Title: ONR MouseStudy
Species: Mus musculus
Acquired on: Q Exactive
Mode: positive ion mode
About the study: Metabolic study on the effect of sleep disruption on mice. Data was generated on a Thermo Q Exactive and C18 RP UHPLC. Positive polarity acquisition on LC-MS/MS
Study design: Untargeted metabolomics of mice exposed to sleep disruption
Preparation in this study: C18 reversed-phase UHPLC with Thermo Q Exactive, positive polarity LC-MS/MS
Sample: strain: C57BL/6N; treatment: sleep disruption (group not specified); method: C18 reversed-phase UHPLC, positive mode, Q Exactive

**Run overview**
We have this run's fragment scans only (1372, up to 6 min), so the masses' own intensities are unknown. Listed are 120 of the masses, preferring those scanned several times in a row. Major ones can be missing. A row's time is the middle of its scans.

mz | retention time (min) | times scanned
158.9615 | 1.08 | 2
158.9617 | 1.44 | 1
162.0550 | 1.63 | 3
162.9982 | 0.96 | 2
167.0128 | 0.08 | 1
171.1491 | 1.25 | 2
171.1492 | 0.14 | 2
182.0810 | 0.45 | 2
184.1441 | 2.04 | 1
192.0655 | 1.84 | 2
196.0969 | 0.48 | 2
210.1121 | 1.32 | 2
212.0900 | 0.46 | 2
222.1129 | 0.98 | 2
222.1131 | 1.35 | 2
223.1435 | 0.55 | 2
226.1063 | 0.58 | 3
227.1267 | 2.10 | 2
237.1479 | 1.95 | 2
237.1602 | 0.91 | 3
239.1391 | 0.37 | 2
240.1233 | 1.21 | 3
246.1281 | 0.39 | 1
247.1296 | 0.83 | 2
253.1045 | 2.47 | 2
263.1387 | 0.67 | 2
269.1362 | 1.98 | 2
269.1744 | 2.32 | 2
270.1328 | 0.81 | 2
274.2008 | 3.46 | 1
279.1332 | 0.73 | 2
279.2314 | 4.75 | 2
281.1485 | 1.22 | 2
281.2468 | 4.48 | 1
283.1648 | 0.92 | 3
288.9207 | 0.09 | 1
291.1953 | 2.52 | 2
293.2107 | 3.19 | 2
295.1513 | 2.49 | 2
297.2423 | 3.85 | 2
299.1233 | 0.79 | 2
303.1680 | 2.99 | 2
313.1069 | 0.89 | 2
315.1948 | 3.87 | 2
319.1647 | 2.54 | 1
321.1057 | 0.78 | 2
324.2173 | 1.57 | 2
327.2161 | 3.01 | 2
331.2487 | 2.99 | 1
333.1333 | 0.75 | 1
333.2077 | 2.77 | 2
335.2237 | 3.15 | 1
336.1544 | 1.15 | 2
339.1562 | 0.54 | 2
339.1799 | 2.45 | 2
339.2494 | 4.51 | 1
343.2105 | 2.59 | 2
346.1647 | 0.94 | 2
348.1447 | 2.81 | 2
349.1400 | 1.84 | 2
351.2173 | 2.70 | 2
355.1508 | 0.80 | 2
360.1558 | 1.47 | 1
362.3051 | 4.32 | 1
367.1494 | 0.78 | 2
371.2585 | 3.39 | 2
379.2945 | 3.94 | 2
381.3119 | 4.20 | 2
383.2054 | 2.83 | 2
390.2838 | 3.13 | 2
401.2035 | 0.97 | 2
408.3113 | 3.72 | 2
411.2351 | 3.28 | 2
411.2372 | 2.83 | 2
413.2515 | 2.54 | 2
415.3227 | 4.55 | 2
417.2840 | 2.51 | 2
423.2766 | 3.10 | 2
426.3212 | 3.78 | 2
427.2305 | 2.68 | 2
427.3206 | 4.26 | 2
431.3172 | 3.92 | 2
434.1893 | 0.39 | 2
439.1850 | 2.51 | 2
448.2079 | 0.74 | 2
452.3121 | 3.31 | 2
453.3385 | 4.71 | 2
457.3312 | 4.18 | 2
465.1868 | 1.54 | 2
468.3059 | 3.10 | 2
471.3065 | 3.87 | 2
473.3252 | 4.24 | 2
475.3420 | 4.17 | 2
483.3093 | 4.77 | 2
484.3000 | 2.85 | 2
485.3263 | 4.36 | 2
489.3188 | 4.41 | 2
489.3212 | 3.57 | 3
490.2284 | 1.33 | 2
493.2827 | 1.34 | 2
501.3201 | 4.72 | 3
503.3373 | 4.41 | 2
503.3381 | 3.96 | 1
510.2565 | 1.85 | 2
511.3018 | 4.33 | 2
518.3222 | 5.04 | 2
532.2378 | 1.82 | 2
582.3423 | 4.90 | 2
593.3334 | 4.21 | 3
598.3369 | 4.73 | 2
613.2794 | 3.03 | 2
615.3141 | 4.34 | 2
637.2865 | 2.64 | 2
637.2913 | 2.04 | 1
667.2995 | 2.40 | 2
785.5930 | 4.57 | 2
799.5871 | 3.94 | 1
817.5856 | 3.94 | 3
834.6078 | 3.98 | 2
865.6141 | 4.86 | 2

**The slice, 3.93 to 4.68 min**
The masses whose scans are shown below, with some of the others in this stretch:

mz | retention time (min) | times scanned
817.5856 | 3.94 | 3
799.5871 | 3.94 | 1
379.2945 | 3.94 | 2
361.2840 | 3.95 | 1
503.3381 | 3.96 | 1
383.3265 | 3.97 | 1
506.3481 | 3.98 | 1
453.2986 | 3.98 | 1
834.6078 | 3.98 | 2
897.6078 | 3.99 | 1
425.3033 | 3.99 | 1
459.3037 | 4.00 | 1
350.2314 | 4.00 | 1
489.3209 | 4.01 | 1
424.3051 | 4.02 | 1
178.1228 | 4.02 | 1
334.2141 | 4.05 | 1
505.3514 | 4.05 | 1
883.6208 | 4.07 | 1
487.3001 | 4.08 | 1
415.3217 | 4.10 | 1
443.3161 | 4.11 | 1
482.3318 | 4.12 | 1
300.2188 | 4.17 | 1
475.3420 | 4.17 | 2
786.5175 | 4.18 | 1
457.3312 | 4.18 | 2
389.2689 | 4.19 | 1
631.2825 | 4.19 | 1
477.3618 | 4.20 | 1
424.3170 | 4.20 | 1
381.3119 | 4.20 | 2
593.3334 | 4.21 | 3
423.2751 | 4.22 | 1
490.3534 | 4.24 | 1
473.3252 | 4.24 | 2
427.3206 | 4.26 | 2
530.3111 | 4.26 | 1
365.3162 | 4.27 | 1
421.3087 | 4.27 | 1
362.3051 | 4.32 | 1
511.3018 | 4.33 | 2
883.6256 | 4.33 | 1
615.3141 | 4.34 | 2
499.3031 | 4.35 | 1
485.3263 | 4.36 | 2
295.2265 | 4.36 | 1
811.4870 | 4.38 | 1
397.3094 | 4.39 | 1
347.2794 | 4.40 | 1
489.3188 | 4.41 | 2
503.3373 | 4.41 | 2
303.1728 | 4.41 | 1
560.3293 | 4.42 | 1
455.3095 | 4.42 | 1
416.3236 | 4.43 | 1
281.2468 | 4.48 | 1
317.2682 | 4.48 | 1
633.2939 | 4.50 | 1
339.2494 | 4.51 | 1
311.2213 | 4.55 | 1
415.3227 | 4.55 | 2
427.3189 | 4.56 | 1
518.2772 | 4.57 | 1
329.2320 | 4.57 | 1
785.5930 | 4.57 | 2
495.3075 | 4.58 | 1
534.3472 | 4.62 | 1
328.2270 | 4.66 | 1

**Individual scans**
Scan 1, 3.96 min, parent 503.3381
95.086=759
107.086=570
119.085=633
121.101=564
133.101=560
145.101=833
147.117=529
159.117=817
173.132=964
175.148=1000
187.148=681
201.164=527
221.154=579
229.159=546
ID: Tentatively ilexgeninA, CC1CCC2(C(=O)O)CCC3(C)C(=CCC4C5(C)CCC(O)C(C)(C(=O)O)C5CCC43C)C2C1(C)O or a related isomer (C30H46O6, [M+H]+). Likely class: Prenol lipids.
Annotated peaks:
- 229.159 C16H21O+
- 221.154 C14H21O2+
- 201.164 C15H21+
- 187.148 C14H19+
- 175.148 C13H19+
- 173.132 C13H17+
- 159.117 C12H15+
- 147.117 C11H15+
- 145.101 C11H13+
- 119.085 C9H11+
- 107.086 C8H11+
- 95.086 C7H11+

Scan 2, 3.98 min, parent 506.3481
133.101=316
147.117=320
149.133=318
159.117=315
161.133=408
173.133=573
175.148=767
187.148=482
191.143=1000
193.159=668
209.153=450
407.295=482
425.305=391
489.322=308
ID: Tentative composition C29H48NO6+. This scan alone may not settle the call.
Annotated peaks:
- 489.322 C29H45O6+ (loss of NH3)
- 425.305 C28H41O3+
- 407.295 C28H39O2+
- 209.153 C13H21O2+
- 193.159 C13H21O+
- 191.143 C13H19O+
- 187.148 C14H19+
- 175.148 C13H19+
- 173.133 C13H17+
- 161.133 C12H17+
- 159.117 C12H15+
- 149.133 C11H17+
- 147.117 C11H15+

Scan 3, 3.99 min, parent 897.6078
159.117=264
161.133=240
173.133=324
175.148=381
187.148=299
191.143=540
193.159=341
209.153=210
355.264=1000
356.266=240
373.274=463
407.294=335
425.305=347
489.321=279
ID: Low-mass fragments fit 173.133 C13H17+, 161.133 C12H17+, 159.117 C12H15+. Formula: undetermined. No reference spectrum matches.

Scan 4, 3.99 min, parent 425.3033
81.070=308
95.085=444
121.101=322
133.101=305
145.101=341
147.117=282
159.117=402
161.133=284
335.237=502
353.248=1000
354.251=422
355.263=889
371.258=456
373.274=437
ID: Tentative composition C28H41O3+.
Annotated peaks:
- 373.274 C24H37O3+ (loss of C4H4)
- 371.258 C24H35O3+ (loss of C4H6)
- 355.263 C24H35O2+ (loss of C4H6O)
- 353.248 C24H33O2+ (loss of C4H8O)
- 335.237 C24H31O+ (loss of C4H10O2)
- 161.133 C12H17+
- 159.117 C12H15+
- 147.117 C11H15+
- 145.101 C11H13+
- 95.085 C7H11+
- 81.070 C6H9+
Possible structures for C28H44O5 [M+H-2H2O]+ (probability):
- CC(CCC(=O)OCC=CCO)C1CCC2C3CC(=O)C4CC(O)CCC4(C)C3CCC12C 0.13
- CC(CCC(=O)OCC#CCO)C1CCC2C3C(O)CC4CC(O)CCC4(C)C3CCC12C (in silico) 0.03
- something else 0.84

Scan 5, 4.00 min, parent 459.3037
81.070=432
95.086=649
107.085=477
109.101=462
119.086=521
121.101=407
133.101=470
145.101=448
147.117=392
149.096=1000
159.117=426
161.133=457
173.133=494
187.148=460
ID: Low-mass fragments fit 173.133 C13H17+, 161.133 C12H17+, 159.117 C12H15+, 149.096 C10H13O+, 147.117 C11H15+, 145.101 C11H13+, 119.086 C9H11+, 109.101 C8H13+, 107.085 C8H11+, 95.086 C7H11+, 81.070 C6H9+. Formula candidates: C27H43N2O2S+, score 0.11. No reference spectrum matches.

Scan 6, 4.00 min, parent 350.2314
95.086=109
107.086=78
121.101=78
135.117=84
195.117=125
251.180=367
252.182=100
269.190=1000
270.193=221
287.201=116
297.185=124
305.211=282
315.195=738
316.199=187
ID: Tentatively CC(C)(O)c1ccc2c(c1)C(O)CC1C(C)(C(=O)O)CCCC21C or a related isomer (C20H28O4, [M+NH4]+).
Annotated peaks:
- 315.195 C20H27O3+ (loss of H2O + NH3)
- 305.211 C19H29O3+ (loss of CH3NO)
- 297.185 C20H25O2+ (loss of 2 H2O + NH3)
- 287.201 C19H27O2+ (loss of CH5NO2)
- 269.190 C19H25O+
- 251.180 C19H23+
- 135.117 C10H15+
- 107.086 C8H11+
- 95.086 C7H11+
Possible structures for C20H28O4 [M+NH4]+ (probability):
- CC(C)(O)c1ccc2c(c1)C(O)CC1C(C)(C(=O)O)CCCC21C 0.27
- CC(CO)c1ccc2c(c1)C(O)CC1C(C)(C(=O)O)CCCC21C 0.12
- 1beta,7beta-Dihydroxydehydroabietic acid, CC(C)c1ccc2c(c1)C(O)CC1C(C)(C(=O)O)CCC(O)C21C 0.05
- CC(C)(O)c1ccc2c(c1)CCC1C(C)(C(=O)O)CCC(O)C21C 0.03
- CC(O)(CO)c1ccc2c(c1)CCC1C(C)(C(=O)O)CCCC21C 0.03
- something else 0.50

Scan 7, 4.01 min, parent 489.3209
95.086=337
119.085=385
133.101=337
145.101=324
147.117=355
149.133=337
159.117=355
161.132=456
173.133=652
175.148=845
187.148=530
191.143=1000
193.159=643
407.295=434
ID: Ion formula C29H45O6+; adduct and structure open.
Annotated peaks:
- 407.295 C28H39O2+
- 193.159 C13H21O+
- 191.143 C13H19O+
- 187.148 C14H19+
- 175.148 C13H19+
- 173.133 C13H17+
- 161.132 C12H17+
- 159.117 C12H15+
- 149.133 C11H17+
- 147.117 C11H15+
- 145.101 C11H13+
- 119.085 C9H11+
- 95.086 C7H11+

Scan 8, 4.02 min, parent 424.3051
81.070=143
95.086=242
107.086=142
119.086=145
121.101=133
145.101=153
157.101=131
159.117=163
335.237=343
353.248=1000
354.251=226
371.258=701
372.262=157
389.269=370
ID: [M+NH4]+ of C24H38O5; probably CC(CCC(=O)O)C1CCC2C3C(=O)C(O)C4CC(O)CCC4(C)C3CCC12C or a near isomer. Likely class: Steroids and steroid derivatives.
Annotated peaks:
- 389.269 C24H37O4+ (loss of H2O + NH3)
- 371.258 C24H35O3+ (loss of 2 H2O + NH3)
- 353.248 C24H33O2+
- 335.237 C24H31O+
- 159.117 C12H15+
- 157.101 C12H13+
- 145.101 C11H13+
- 119.086 C9H11+
- 107.086 C8H11+
- 95.086 C7H11+
- 81.070 C6H9+
Possible structures for C24H38O5 [M+NH4]+ (probability):
- CC(CCC(=O)O)C1CCC2C3C(=O)C(O)C4CC(O)CCC4(C)C3CCC12C 0.14
- something else 0.86

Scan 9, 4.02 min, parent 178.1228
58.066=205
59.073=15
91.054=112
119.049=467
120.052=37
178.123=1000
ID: Ion formula C11H16NO+; adduct and structure open. Likely class: Benzene and substituted derivatives.
Annotated peaks:
- 178.123 C11H16NO+ precursor
- 119.049 C8H7O+ (loss of C3H9N)
- 91.054 C7H7+ (loss of C4H9NO)
- 58.066 C3H8N+
Possible structures for C11H16NO [M]+ (probability):
- (3-formylphenyl)methyl-trimethylazanium, C[N+](C)(C)Cc1cccc(C=O)c1 0.34
- (2-formylphenyl)methyl-trimethylazanium, C[N+](C)(C)Cc1ccccc1C=O 0.27
- trimethyl(phenacyl)azanium, C[N+](C)(C)CC(=O)c1ccccc1 0.16
- (4-formylphenyl)methyl-trimethylazanium, C[N+](C)(C)Cc1ccc(C=O)cc1 0.04
- something else 0.19

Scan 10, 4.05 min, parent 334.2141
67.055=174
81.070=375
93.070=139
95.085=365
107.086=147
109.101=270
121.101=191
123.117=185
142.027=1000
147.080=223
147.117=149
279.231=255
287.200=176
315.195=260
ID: Low-mass fragments fit 147.117 C11H15+, 123.117 C9H15+, 109.101 C8H13+, 107.086 C8H11+, 95.085 C7H11+, 93.070 C7H9+, 81.070 C6H9+, 67.055 C5H7+. Formula: undetermined. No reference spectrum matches.

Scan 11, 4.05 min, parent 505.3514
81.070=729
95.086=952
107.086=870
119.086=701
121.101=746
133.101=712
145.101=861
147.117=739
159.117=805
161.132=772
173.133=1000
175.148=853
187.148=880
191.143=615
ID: Ion C30H49O6+, likely [M+H]+ of C30H48O6; structure open. This scan alone may not settle the call.
Annotated peaks:
- 191.143 C13H19O+
- 187.148 C14H19+
- 175.148 C13H19+
- 173.133 C13H17+
- 161.132 C12H17+
- 159.117 C12H15+
- 147.117 C11H15+
- 145.101 C11H13+
- 119.086 C9H11+
- 107.086 C8H11+
- 95.086 C7H11+
- 81.070 C6H9+

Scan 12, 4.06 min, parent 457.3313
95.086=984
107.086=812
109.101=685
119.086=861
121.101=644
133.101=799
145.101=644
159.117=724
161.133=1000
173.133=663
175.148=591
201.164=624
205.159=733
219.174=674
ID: Ion formula C29H45O4+; adduct and structure open.
Annotated peaks:
- 219.174 C15H23O+
- 205.159 C14H21O+
- 201.164 C15H21+
- 175.148 C13H19+
- 173.133 C13H17+
- 161.133 C12H17+
- 159.117 C12H15+
- 145.101 C11H13+
- 119.086 C9H11+
- 109.101 C8H13+
- 107.086 C8H11+
- 95.086 C7H11+

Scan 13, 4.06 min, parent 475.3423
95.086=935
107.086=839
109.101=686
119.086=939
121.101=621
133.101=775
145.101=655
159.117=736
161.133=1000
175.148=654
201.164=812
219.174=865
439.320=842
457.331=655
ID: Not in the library, but it fragments like ilexgeninA (CC1CCC2(C(=O)O)CCC3(C)C(=CCC4C5(C)CCC(O)C(C)(C(=O)O)C5CCC43C)C2C1(C)O) offset by -27.9949 = -CO. So [M+H]+ of C29H46O5. The scaffold is a hypothesis.
Annotated peaks:
- 457.331 C29H45O4+ (loss of H2O)
- 439.320 C29H43O3+ (loss of 2 H2O)
- 219.174 C15H23O+
- 201.164 C15H21+
- 175.148 C13H19+
- 161.133 C12H17+
- 159.117 C12H15+
- 145.101 C11H13+
- 119.086 C9H11+
- 109.101 C8H13+
- 107.086 C8H11+
- 95.086 C7H11+

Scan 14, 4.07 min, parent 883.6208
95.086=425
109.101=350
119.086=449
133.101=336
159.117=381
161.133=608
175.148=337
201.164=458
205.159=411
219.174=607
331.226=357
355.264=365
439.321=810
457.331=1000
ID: A weak lead: CAR 17:2;O2, C24H43NO6, [2M+H]+. This ion alone may not settle the call.
Annotated peaks:
- 457.331 C29H45O4+
- 439.321 C29H43O3+
- 355.264 C24H35O2+
- 331.226 C21H31O3+
- 219.174 C15H23O+
- 205.159 C14H21O+
- 201.164 C15H21+
- 175.148 C13H19+
- 161.133 C12H17+
- 159.117 C12H15+
- 119.086 C9H11+
- 109.101 C8H13+
- 95.086 C7H11+

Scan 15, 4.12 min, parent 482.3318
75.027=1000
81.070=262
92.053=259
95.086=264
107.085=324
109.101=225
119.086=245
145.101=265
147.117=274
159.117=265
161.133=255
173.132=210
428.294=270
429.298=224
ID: Tentative composition C27H48NO4S+. Likely class: Steroids and steroid derivatives. This scan alone may not settle the call.
Annotated peaks:
- 173.132 C13H17+
- 161.133 C12H17+
- 159.117 C12H15+
- 147.117 C11H15+
- 145.101 C11H13+
- 119.086 C9H11+
- 109.101 C8H13+
- 107.085 C8H11+
- 95.086 C7H11+
- 92.053 C3H10NS+
- 81.070 C6H9+
- 75.027 C3H7S+

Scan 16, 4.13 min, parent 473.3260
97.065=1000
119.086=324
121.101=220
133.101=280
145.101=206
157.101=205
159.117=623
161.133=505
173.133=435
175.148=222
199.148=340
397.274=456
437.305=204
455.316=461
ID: Ion formula C29H45O5+; adduct and structure open.
Annotated peaks:
- 455.316 C29H43O4+ (loss of H2O)
- 437.305 C29H41O3+ (loss of 2 H2O)
- 397.274 C26H37O3+ (loss of C3H8O2)
- 199.148 C15H19+
- 175.148 C13H19+
- 173.133 C13H17+
- 161.133 C12H17+
- 159.117 C12H15+
- 157.101 C12H13+
- 145.101 C11H13+
- 119.086 C9H11+
- 97.065 C6H9O+

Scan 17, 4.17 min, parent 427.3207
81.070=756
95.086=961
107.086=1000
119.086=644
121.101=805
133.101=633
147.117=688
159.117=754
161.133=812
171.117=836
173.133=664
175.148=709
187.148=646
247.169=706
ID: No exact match. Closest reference: 9-acetyl-17-hydroxy-10,14-dimethyl-20-oxahexacyclo[11.9.0.0<2,10>.0<4,9>.0<14, 19>.0<19,21>]docosane, CC(=O)C12CCCCC1CC1C3CC4OC45CC(O)CCC5(C)C3CCC12C ([M+H-H2O]+ 369.2788), shifted by +58.0419 (+C3H6O). Ion formula C28H43O3+. The link is tentative.
Annotated peaks:
- 247.169 C16H23O2+
- 187.148 C14H19+
- 175.148 C13H19+
- 173.133 C13H17+
- 171.117 C13H15+
- 161.133 C12H17+
- 159.117 C12H15+
- 147.117 C11H15+
- 119.086 C9H11+
- 107.086 C8H11+
- 95.086 C7H11+
- 81.070 C6H9+

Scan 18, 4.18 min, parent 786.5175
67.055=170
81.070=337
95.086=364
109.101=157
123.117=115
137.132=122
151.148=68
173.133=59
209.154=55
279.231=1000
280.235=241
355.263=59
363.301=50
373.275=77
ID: Low-mass fragments fit 173.133 C13H17+, 151.148 C11H19+, 137.132 C10H17+, 123.117 C9H15+, 109.101 C8H13+, 95.086 C7H11+, 81.070 C6H9+, 67.055 C5H7+. Formula: undetermined. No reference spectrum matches.

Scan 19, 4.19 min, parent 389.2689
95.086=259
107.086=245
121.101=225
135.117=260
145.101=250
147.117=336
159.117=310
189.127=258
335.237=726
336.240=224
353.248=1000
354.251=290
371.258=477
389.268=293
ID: Ion formula C24H37O4+; adduct and structure open. Likely class: Steroids and steroid derivatives.
Annotated peaks:
- 389.268 C24H37O4+ precursor
- 371.258 C24H35O3+ (loss of H2O)
- 353.248 C24H33O2+ (loss of 2 H2O)
- 335.237 C24H31O+ (loss of 3 H2O)
- 189.127 C13H17O+
- 159.117 C12H15+
- 147.117 C11H15+
- 145.101 C11H13+
- 135.117 C10H15+
- 107.086 C8H11+
- 95.086 C7H11+

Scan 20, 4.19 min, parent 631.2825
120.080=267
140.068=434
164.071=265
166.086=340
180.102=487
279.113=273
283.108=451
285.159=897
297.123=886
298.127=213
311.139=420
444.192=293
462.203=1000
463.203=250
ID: Low-mass fragments fit 120.080 C8H10N+. Often a marker: 120.080 (phenylalanine immonium); isomers are possible. Formula: undetermined. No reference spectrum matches.

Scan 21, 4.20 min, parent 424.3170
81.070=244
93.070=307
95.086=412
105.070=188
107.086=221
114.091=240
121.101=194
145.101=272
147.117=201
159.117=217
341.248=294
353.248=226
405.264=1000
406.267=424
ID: Low-mass fragments fit 159.117 C12H15+, 147.117 C11H15+, 145.101 C11H13+, 114.091 C6H12NO+, 107.086 C8H11+, 105.070 C8H9+, 95.086 C7H11+, 93.070 C7H9+, 81.070 C6H9+. Formula: undetermined. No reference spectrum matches.

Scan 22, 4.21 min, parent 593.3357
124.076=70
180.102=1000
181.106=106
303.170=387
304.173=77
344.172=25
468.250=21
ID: [M+H]+ of C33H44N4O6; best candidate, uncertain: Urobilinogen, CCC1=C(C)C(Cc2[nH]c(Cc3[nH]c(CC4NC(=O)C(C)=C4CC)c(C)c3CCC(=O)O)c(CCC(=O)O)c2C)NC1=O. Likely class: Tetrapyrroles and derivatives.
Annotated peaks:
- 303.170 C17H23N2O3+
- 180.102 C10H14NO2+
- 124.076 C7H10NO+
Possible structures for C33H44N4O6 [M+H]+ (probability):
- Urobilinogen, CCC1=C(C)C(Cc2[nH]c(Cc3[nH]c(CC4NC(=O)C(C)=C4CC)c(C)c3CCC(=O)O)c(CCC(=O)O)c2C)NC1=O 0.65
- CCC1=C(C)C(Cc2[nH]c(Cc3[nH]c(CC4NC(=O)C(CC)=C4C)c(C)c3CCC(=O)O)c(CCC(=O)O)c2C)NC1=O 0.06
- something else 0.29

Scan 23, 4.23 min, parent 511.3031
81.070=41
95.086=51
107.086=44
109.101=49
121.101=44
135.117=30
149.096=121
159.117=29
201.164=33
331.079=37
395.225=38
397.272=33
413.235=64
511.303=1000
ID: Ion C29H44NaO6+, likely [M+Na]+ of C29H44O6; structure open.
Annotated peaks:
- 511.303 C29H44NaO6+ precursor
- 413.235 C25H33O5+
- 201.164 C15H21+
- 159.117 C12H15+
- 149.096 C10H13O+
- 135.117 C10H15+
- 109.101 C8H13+
- 107.086 C8H11+
- 95.086 C7H11+
- 81.070 C6H9+

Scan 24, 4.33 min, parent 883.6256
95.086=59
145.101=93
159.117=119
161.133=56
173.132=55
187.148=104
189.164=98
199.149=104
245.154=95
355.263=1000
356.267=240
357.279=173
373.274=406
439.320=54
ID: A weak lead: CAR 17:2;O2, C24H43NO6, [2M+H]+. This ion alone may not settle the call.
Annotated peaks:
- 439.320 C29H43O3+
- 373.274 C24H37O3+
- 357.279 C24H37O2+
- 355.263 C24H35O2+
- 245.154 C16H21O2+
- 199.149 C15H19+
- 189.164 C14H21+
- 187.148 C14H19+
- 173.132 C13H17+
- 161.133 C12H17+
- 159.117 C12H15+
- 145.101 C11H13+
- 95.086 C7H11+

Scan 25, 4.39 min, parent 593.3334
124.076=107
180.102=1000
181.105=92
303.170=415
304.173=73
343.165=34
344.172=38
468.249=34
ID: [M+H]+ of C33H44N4O6; best candidate, uncertain: Urobilinogen, CCC1=C(C)C(Cc2[nH]c(Cc3[nH]c(CC4NC(=O)C(C)=C4CC)c(C)c3CCC(=O)O)c(CCC(=O)O)c2C)NC1=O. Likely class: Tetrapyrroles and derivatives.
Annotated peaks:
- 303.170 C17H23N2O3+
- 180.102 C10H14NO2+
- 124.076 C7H10NO+
Possible structures for C33H44N4O6 [M+H]+ (probability):
- Urobilinogen, CCC1=C(C)C(Cc2[nH]c(Cc3[nH]c(CC4NC(=O)C(C)=C4CC)c(C)c3CCC(=O)O)c(CCC(=O)O)c2C)NC1=O 0.65
- CCC1=C(C)C(Cc2[nH]c(Cc3[nH]c(CC4NC(=O)C(CC)=C4C)c(C)c3CCC(=O)O)c(CCC(=O)O)c2C)NC1=O 0.06
- something else 0.29

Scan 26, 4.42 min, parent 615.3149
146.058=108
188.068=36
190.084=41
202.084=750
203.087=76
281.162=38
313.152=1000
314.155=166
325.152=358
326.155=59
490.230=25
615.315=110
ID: [M+Na]+ of C33H44N4O6, probably Urobilinogen, CCC1=C(C)C(Cc2[nH]c(Cc3[nH]c(CC4NC(=O)C(C)=C4CC)c(C)c3CCC(=O)O)c(CCC(=O)O)c2C)NC1=O. Likely class: Tetrapyrroles and derivatives.
Annotated peaks:
- 615.315 C33H44N4NaO6+ precursor
- 202.084 C10H13NNaO2+
- 190.084 C9H13NNaO2+
- 146.058 C7H9NNaO+
Possible structures for C33H44N4O6 [M+Na]+ (probability):
- Urobilinogen, CCC1=C(C)C(Cc2[nH]c(Cc3[nH]c(CC4NC(=O)C(C)=C4CC)c(C)c3CCC(=O)O)c(CCC(=O)O)c2C)NC1=O 0.73
- CCC1=C(C)C(Cc2[nH]c(Cc3[nH]c(CC4NC(=O)C(CC)=C4C)c(C)c3CCC(=O)O)c(CCC(=O)O)c2C)NC1=O 0.08
- something else 0.19

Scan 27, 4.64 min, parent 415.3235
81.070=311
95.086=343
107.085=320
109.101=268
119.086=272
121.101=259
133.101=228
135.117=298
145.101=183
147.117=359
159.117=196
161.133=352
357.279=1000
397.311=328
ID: Tentatively CC(CCC(=O)OCCCO)C1CCC2C3CCC4CC(O)CCC4(C)C3CC(O)C12C or a related isomer (C27H46O5, [M+H-2H2O]+). Likely class: Steroids and steroid derivatives.
Annotated peaks:
- 397.311 C27H41O2+ (loss of H2O)
- 357.279 C24H37O2+ (loss of C3H6O)
- 161.133 C12H17+
- 159.117 C12H15+
- 147.117 C11H15+
- 145.101 C11H13+
- 135.117 C10H15+
- 119.086 C9H11+
- 109.101 C8H13+
- 107.085 C8H11+
- 95.086 C7H11+
- 81.070 C6H9+
Possible structures (probability):
- CC(CCC(=O)OCCCO)C1CCC2C3CCC4CC(O)CCC4(C)C3CC(O)C12C as [M+H-2H2O]+ 0.30
- CC(CCC(=O)OCCCO)C1CCC2C3C(O)CC4CC(O)CCC4(C)C3CCC12C as [M+H-2H2O]+ 0.14
- C=CCOC(=O)CCC(C)C1CCC2C3CCC4CC(O)CCC4(C)C3CC(O)C12C as [M+H-H2O]+ 0.07
- COCCOC(=O)CCC(C)C1CCC2C3CCC4CC(O)CCC4(C)C3CC(O)C12C as [M+H-2H2O]+ 0.03
- something else 0.46

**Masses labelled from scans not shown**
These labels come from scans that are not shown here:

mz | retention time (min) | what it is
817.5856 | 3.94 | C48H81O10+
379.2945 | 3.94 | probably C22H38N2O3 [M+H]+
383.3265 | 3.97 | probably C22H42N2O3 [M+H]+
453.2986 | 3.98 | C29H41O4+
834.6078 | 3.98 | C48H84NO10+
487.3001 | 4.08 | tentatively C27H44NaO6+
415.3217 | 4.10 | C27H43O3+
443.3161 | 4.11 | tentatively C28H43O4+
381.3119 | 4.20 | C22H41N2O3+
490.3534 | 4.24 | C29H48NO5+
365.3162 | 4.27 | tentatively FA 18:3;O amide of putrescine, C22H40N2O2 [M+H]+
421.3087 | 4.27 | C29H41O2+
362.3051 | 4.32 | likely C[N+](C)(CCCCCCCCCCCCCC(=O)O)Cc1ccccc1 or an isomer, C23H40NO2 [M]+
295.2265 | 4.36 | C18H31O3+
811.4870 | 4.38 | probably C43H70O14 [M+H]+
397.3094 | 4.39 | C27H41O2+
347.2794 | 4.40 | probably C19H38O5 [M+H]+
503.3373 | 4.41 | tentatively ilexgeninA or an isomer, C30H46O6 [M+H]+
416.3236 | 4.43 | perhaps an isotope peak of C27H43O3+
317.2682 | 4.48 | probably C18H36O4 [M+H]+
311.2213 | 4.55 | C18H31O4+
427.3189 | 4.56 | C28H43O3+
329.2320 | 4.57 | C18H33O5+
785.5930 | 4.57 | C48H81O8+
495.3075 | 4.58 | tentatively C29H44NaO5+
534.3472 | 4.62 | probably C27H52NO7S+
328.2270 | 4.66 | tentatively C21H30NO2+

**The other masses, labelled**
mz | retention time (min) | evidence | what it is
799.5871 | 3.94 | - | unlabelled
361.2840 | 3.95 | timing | probably [M+H-H2O]+ of the molecule that gives 379.2945 (C22H38N2O3)
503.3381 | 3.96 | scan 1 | tentatively ilexgeninA or an isomer, C30H46O6 [M+H]+
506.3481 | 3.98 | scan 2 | tentatively C29H48NO6+
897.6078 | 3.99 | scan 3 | unlabelled
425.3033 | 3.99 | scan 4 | tentatively C28H41O3+
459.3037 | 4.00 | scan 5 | unlabelled
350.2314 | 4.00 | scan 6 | tentatively CC(C)(O)c1ccc2c(c1)C(O)CC1C(C)(C(=O)O)CCCC21C or an isomer, C20H28O4 [M+NH4]+
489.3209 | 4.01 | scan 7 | C29H45O6+
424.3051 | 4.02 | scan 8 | likely CC(CCC(=O)O)C1CCC2C3C(=O)C(O)C4CC(O)CCC4(C)C3CCC12C or an isomer, C24H38O5 [M+NH4]+
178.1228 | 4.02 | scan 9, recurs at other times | C11H16NO+ (perhaps background, or a peak's tail)
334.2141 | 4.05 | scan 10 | unlabelled
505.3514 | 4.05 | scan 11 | probably C30H48O6 [M+H]+
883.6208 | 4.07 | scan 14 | tentatively CAR 17:2;O2, C24H43NO6 [2M+H]+
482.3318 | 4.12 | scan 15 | tentatively C27H48NO4S+
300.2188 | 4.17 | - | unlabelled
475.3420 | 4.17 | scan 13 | probably C29H46O5 [M+H]+
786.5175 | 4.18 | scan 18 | unlabelled
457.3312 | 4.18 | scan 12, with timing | probably [M+H-H2O]+ of the molecule that gives 475.3420 (C29H46O5)
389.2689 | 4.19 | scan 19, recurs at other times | C24H37O4+ (perhaps background, or a peak's tail)
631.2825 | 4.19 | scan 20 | unlabelled
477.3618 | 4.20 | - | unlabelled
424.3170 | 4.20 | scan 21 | unlabelled
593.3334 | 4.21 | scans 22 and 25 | tentatively Urobilinogen, C33H44N4O6 [M+H]+
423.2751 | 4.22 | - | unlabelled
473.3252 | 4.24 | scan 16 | C29H45O5+
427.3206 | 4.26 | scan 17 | C28H43O3+
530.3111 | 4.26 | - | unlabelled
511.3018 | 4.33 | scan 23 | probably C29H44O6 [M+Na]+
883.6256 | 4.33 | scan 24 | tentatively CAR 17:2;O2, C24H43NO6 [2M+H]+
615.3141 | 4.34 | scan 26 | likely Urobilinogen, C33H44N4O6 [M+Na]+
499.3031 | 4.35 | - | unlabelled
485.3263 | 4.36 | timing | probably [M+H-H2O]+ of the molecule that gives 503.3373 (tentatively ilexgeninA or an isomer)
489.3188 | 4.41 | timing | probably [M+H]+ of the molecule that gives 511.3018 (C29H44O6)
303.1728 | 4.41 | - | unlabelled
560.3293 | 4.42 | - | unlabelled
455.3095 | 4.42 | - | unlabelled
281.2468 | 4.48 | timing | probably [M+H-2H2O]+ of the molecule that gives 317.2682 (C18H36O4)
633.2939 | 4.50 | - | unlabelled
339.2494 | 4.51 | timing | probably [M+Na]+ of the molecule that gives 317.2682 (C18H36O4)
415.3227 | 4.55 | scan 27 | tentatively CC(CCC(=O)OCCCO)C1CCC2C3CCC4CC(O)CCC4(C)C3CC(O)C12C or an isomer, C27H46O5 [M+H-2H2O]+
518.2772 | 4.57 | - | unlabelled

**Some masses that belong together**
- At 3.94 min, 2 masses probably come from one molecule, C22H38N2O3: 379.2945 [M+H]+ and 361.2840 [M+H-H2O]+.
- At 4.17 min, 2 masses probably come from one molecule, C29H46O5: 475.3420 [M+H]+ and 457.3312 [M+H-H2O]+.
- At 4.33 min, 2 masses probably come from one molecule, C29H44O6: 511.3018 [M+Na]+ and 489.3188 [M+H]+.
- At 4.41 min, 2 masses probably come from one molecule, tentatively ilexgeninA or an isomer (C30H46O6): 503.3373 [M+H]+ and 485.3263 [M+H-H2O]+.
- At 4.48 min, 3 masses probably come from one molecule, C18H36O4: 317.2682 [M+H]+, 339.2494 [M+Na]+ and 281.2468 [M+H-2H2O]+.